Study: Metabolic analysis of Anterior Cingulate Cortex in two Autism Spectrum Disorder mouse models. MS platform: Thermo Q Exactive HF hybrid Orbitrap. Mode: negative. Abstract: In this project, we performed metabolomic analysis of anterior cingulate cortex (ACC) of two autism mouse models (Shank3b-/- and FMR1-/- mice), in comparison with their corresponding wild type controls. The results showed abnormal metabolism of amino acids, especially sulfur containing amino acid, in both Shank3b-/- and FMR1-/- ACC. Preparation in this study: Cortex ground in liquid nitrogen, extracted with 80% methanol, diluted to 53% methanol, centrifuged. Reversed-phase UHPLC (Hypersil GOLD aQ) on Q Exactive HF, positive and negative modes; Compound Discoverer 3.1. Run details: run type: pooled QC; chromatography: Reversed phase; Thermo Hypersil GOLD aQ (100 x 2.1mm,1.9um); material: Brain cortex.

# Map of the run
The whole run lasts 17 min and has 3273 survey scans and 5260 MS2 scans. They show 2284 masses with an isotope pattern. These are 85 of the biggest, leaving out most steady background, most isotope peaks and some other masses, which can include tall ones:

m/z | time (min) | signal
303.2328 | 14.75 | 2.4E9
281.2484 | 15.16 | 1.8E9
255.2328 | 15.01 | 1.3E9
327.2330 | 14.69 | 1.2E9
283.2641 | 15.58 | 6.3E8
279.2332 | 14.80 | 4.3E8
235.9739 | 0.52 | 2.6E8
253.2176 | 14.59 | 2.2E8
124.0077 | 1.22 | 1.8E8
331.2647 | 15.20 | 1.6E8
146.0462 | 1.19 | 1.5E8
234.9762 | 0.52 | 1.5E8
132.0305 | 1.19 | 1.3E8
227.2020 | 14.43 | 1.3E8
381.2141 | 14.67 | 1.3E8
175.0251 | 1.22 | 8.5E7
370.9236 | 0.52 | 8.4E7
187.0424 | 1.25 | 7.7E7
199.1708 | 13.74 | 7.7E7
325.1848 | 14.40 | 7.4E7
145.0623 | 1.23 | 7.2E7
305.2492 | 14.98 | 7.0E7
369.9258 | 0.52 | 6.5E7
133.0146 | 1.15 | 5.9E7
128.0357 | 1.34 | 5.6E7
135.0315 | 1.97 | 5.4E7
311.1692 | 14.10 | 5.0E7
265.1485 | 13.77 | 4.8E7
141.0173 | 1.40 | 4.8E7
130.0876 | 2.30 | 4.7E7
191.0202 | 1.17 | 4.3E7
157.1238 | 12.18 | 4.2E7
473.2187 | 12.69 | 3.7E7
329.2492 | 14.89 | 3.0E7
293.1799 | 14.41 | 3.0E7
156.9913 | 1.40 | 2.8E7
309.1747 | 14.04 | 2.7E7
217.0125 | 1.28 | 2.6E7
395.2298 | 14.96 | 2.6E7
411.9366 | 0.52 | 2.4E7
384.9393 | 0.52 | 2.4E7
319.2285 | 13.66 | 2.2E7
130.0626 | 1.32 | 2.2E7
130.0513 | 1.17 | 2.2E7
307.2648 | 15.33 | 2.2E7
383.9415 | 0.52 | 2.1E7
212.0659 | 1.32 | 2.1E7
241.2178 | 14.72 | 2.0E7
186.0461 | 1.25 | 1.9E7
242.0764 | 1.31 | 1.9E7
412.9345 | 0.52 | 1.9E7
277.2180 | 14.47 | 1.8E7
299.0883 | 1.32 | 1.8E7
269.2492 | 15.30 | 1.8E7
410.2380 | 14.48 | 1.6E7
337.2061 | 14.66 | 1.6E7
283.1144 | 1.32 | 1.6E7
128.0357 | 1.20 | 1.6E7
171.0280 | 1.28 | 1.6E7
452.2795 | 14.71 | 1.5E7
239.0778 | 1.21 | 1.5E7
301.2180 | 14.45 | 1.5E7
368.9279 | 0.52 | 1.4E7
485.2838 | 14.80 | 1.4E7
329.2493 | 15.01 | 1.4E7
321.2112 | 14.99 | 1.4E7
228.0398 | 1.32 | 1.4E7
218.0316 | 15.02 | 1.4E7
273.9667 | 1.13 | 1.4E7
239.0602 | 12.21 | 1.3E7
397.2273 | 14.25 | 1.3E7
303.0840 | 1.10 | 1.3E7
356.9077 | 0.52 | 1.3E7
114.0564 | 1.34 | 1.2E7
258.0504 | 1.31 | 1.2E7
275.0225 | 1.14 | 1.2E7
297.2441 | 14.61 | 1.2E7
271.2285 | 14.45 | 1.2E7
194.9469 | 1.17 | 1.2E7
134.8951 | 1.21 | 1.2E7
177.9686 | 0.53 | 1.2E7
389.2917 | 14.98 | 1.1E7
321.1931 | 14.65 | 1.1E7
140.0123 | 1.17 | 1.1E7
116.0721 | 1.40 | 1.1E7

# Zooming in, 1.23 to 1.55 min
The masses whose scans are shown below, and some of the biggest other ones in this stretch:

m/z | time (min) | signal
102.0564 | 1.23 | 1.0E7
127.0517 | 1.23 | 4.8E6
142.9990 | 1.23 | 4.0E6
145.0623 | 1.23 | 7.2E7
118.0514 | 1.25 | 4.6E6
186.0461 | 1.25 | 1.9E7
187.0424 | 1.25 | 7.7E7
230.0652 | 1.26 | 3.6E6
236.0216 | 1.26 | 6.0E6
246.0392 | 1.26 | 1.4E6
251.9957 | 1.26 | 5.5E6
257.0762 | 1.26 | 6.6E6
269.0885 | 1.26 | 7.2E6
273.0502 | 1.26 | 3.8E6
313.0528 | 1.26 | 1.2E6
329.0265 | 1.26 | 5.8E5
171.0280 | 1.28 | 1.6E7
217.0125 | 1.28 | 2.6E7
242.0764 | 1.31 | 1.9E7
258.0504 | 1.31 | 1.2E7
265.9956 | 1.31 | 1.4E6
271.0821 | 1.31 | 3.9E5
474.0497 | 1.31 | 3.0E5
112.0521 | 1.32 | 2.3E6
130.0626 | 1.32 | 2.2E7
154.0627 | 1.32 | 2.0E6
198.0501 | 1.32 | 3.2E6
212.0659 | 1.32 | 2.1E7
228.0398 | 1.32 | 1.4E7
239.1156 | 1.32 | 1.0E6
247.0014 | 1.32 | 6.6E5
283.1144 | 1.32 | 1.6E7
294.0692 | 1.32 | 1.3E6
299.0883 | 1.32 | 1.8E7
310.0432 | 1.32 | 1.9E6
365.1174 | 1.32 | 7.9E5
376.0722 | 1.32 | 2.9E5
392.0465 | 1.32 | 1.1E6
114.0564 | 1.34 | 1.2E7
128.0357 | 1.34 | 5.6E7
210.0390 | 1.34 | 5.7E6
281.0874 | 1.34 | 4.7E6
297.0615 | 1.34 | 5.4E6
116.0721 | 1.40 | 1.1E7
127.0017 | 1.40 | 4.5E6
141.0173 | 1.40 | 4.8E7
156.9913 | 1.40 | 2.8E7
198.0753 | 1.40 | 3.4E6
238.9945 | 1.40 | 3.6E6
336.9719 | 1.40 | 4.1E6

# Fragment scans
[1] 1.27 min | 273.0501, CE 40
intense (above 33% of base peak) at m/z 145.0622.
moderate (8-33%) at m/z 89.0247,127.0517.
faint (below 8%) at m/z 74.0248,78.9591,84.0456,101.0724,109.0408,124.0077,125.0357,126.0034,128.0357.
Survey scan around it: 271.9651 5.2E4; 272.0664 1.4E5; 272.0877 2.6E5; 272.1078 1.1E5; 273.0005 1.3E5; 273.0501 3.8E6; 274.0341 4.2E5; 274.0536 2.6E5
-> C6H14N2O8P- fits the precursor's mass; [M-H]- of C6H15N2O8P. Structure not assigned.
Peaks: 89.0247 C3H5O3- | 109.0408 C5H5N2O- | 127.0517 C5H7N2O2- | 128.0357 C5H6NO3- | 145.0622 C5H9N2O3-

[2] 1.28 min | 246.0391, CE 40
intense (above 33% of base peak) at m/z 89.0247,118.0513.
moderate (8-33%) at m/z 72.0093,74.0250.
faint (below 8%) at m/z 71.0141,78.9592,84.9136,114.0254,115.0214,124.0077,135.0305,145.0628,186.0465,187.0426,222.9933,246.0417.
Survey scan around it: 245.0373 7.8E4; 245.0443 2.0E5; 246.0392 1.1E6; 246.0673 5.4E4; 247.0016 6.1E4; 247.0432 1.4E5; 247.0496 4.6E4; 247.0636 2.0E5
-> Formula only (level 4): ion C5H13NO8P-; adduct uncertain.
Peaks: 72.0093 C2H2NO2- | 74.0250 C2H4NO2- | 89.0247 C3H5O3- | 118.0513 C4H8NO3- | 246.0417 C5H13NO8P- precursor

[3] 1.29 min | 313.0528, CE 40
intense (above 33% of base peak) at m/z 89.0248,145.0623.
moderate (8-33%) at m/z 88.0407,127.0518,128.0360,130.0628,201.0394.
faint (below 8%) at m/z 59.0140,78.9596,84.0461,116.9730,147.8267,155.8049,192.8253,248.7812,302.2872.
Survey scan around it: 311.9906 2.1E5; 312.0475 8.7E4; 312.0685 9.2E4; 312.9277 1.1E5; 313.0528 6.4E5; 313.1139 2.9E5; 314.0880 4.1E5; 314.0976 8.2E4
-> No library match. Formula: undetermined.

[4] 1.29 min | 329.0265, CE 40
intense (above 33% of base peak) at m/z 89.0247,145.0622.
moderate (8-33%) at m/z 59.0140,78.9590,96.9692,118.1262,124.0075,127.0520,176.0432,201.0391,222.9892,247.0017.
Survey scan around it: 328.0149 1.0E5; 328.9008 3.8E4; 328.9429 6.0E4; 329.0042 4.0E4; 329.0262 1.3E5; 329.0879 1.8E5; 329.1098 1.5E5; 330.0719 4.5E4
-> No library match. Candidate ion formulas, none certain: C11H9N2O10- 0.37. The spectrum may be mixed.

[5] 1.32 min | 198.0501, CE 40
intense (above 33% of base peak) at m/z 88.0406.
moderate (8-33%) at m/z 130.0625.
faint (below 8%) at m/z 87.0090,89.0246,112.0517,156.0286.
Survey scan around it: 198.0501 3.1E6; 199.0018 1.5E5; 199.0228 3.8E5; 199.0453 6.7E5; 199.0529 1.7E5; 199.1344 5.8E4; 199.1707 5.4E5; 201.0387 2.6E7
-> Ion C5H9N3NaO4-, likely [M-H+HCOONa]- of C4H9N3O2; structure open. Class: Carboxylic acids and derivatives. Another ion of the same compound would help confirm this.
Peaks: 87.0090 C3H3O3- | 88.0406 C3H6NO2- | 130.0625 C4H8N3O2-

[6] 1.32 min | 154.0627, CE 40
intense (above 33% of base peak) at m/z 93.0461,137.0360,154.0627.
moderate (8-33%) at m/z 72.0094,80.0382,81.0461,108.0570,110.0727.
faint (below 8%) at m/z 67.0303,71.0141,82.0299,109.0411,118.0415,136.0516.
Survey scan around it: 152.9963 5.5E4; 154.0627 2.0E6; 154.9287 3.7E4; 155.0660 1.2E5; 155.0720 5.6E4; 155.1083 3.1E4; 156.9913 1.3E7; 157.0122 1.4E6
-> [M-H]-, C6H9N3O2, n1c[nH]cc1CC(N)C(=O)O, histidine [level 2]. (Organic acids and derivatives / Carboxylic acids and derivatives).
Peaks: 67.0303 C3H3N2- | 72.0094 C2H2NO2- | 80.0382 C4H4N2-• | 81.0461 C4H5N2- from *Cc1c[nH]cn1 | 93.0461 C5H5N2- | 108.0570 C5H6N3- | 109.0411 C5H5N2O- | 110.0727 C5H8N3- | 118.0415 C6H4N3- | 136.0516 C6H6N3O- | 137.0360 C6H5N2O2- | 154.0627 C6H8N3O2- precursor

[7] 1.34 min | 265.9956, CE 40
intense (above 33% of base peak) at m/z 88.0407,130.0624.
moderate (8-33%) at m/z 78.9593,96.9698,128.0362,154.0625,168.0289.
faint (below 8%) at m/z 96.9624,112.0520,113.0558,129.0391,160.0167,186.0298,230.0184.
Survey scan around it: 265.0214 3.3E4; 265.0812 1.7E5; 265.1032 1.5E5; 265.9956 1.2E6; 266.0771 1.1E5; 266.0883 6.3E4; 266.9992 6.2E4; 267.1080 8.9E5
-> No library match. Formula: undetermined.

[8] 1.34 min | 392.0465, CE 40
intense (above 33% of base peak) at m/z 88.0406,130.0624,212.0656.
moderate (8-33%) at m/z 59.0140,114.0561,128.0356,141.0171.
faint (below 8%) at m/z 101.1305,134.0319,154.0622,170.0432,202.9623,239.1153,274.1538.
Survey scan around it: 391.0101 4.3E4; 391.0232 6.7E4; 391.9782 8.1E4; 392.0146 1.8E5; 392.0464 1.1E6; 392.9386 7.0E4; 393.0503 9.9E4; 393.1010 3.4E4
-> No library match. Formula: undetermined.

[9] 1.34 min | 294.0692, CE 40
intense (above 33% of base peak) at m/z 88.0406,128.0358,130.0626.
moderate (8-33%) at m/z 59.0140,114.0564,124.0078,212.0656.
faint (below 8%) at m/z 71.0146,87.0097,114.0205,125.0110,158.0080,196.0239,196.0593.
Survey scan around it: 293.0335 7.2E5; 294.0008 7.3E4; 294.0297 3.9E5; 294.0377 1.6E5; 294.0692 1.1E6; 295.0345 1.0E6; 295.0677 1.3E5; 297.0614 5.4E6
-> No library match. Formula: undetermined.

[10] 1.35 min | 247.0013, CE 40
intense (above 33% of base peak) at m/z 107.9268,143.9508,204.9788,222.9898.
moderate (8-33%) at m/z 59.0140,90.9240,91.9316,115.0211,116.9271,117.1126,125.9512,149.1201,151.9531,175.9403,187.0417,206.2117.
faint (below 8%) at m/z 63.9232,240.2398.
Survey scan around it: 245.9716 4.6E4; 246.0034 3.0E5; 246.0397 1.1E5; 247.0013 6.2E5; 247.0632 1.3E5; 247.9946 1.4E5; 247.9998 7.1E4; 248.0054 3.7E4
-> Reads as inorganic or metal-containing ion.

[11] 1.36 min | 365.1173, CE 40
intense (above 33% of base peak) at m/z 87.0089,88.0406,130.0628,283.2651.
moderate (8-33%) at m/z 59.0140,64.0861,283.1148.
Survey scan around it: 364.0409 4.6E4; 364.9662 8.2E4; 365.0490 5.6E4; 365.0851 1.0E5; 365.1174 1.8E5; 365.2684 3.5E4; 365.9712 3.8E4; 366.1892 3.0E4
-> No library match. Formula: undetermined. The spectrum may be mixed.

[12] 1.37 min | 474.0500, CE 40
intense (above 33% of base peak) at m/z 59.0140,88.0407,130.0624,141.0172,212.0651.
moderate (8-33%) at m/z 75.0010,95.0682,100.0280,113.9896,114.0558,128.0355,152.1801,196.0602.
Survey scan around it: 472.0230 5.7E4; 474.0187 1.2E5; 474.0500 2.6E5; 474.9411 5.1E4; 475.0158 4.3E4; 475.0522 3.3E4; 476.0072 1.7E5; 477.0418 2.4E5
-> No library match. Formula: undetermined.

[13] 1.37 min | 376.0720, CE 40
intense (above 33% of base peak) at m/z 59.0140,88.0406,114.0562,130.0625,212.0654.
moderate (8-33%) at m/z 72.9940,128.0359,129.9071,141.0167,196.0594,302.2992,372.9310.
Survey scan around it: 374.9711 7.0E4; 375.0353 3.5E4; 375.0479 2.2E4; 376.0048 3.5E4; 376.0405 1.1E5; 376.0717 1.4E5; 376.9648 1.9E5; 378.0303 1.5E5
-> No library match. Formula: undetermined. The spectrum may be mixed.

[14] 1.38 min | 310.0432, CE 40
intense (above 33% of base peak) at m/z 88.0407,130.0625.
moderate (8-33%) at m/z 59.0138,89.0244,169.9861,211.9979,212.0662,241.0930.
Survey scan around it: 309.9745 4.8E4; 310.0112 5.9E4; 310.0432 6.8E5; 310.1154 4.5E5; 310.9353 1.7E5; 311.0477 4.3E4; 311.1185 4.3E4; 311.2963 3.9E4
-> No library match. Formula: undetermined. Neutral losses: H3PO4 to 212.0662.

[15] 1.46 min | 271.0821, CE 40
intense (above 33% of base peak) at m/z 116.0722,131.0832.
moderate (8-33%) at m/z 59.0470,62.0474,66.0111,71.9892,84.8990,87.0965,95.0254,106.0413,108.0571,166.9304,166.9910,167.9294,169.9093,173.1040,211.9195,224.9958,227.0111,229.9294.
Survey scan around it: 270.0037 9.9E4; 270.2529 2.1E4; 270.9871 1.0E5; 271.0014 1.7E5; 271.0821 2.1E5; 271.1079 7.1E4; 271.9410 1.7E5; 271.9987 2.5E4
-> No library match. Formula: undetermined. The spectrum may be mixed.

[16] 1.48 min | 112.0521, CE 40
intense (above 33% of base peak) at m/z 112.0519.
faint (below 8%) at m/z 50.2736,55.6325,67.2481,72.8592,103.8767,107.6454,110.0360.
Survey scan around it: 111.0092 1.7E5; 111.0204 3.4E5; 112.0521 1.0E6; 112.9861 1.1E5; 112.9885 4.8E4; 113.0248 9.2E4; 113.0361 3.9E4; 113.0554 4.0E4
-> The ion is C4H6N3O-. Another ion of the same compound would help confirm this.

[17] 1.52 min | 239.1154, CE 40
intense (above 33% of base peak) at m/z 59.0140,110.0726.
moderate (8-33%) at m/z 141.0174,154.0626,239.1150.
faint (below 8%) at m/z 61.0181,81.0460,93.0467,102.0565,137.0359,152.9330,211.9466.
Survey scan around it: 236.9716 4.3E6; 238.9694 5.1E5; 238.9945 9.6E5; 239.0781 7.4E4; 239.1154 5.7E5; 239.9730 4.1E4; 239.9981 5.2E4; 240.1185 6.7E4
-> Ion C10H15N4O3-, likely [M-H]- of C10H16N4O3; structure open.
Peaks: 59.0140 C2H3O2- | 81.0460 C4H5N2- | 110.0726 C5H8N3- | 141.0174 C4H3N3O3-• | 154.0626 C6H8N3O2- | 239.1150 C10H15N4O3- precursor
Possible structures for C10H16N4O3 [M-H]- (probability): Homocarnosine, NCCCC(=O)NC(Cc1cnc[nH]1)C(=O)O, p=0.24 | 2-(2-aminobutanoylamino)-3-(1H-imidazol-5-yl)propanoic acid, CCC(N)C(=O)NC(Cc1cnc[nH]1)C(=O)O, p=0.03 | other, p=0.73

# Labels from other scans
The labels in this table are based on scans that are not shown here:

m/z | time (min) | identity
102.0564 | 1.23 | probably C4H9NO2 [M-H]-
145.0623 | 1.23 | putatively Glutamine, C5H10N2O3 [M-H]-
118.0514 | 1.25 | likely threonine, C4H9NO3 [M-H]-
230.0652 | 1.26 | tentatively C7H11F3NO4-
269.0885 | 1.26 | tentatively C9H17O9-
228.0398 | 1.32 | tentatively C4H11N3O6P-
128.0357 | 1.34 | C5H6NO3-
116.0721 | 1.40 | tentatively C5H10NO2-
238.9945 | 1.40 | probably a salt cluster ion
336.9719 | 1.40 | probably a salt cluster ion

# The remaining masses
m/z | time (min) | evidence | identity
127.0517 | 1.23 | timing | probably [M-H-H2O]- of the molecule that gives 145.0623 (putatively Glutamine)
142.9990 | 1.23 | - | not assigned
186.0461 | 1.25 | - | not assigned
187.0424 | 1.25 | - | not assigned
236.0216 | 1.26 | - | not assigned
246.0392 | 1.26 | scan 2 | C5H13NO8P-
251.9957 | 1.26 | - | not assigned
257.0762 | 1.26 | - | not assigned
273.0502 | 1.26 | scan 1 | probably C6H15N2O8P [M-H]-
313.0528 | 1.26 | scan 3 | not assigned
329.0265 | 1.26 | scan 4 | not assigned
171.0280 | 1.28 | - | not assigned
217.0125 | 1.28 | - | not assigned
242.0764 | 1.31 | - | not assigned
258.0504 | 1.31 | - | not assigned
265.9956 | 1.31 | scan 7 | not assigned
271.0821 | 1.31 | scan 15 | not assigned
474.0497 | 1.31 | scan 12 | not assigned
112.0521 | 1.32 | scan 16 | probably C4H6N3O-
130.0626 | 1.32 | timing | probably [M-H]- of the molecule that gives 198.0501 (C4H9N3O2)
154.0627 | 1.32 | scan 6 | putatively histidine, C6H9N3O2 [M-H]-
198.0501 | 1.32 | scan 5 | probably C4H9N3O2 [M-H+HCOONa]-
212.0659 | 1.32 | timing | probably [M-H+CH3COONa]- of the molecule that gives 198.0501 (C4H9N3O2)
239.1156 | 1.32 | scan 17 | probably C10H16N4O3 [M-H]-
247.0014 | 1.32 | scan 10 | probably an inorganic or metal-containing ion
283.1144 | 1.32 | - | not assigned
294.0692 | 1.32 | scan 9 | not assigned
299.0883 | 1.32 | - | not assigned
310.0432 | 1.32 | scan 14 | not assigned
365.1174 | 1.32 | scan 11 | not assigned
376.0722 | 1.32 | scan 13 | not assigned
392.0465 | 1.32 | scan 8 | not assigned
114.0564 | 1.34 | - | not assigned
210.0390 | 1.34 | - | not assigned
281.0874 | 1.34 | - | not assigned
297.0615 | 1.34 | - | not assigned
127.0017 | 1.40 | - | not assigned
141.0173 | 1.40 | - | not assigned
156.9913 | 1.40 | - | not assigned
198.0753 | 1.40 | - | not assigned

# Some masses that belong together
- At 1.23 min, 2 masses probably come from one molecule, putatively Glutamine (C5H10N2O3): 145.0623 [M-H]- and 127.0517 [M-H-H2O]-.
- At 1.32 min, 3 masses probably come from one molecule, C4H9N3O2: 198.0501 [M-H+HCOONa]-, 130.0626 [M-H]- and 212.0659 [M-H+CH3COONa]-.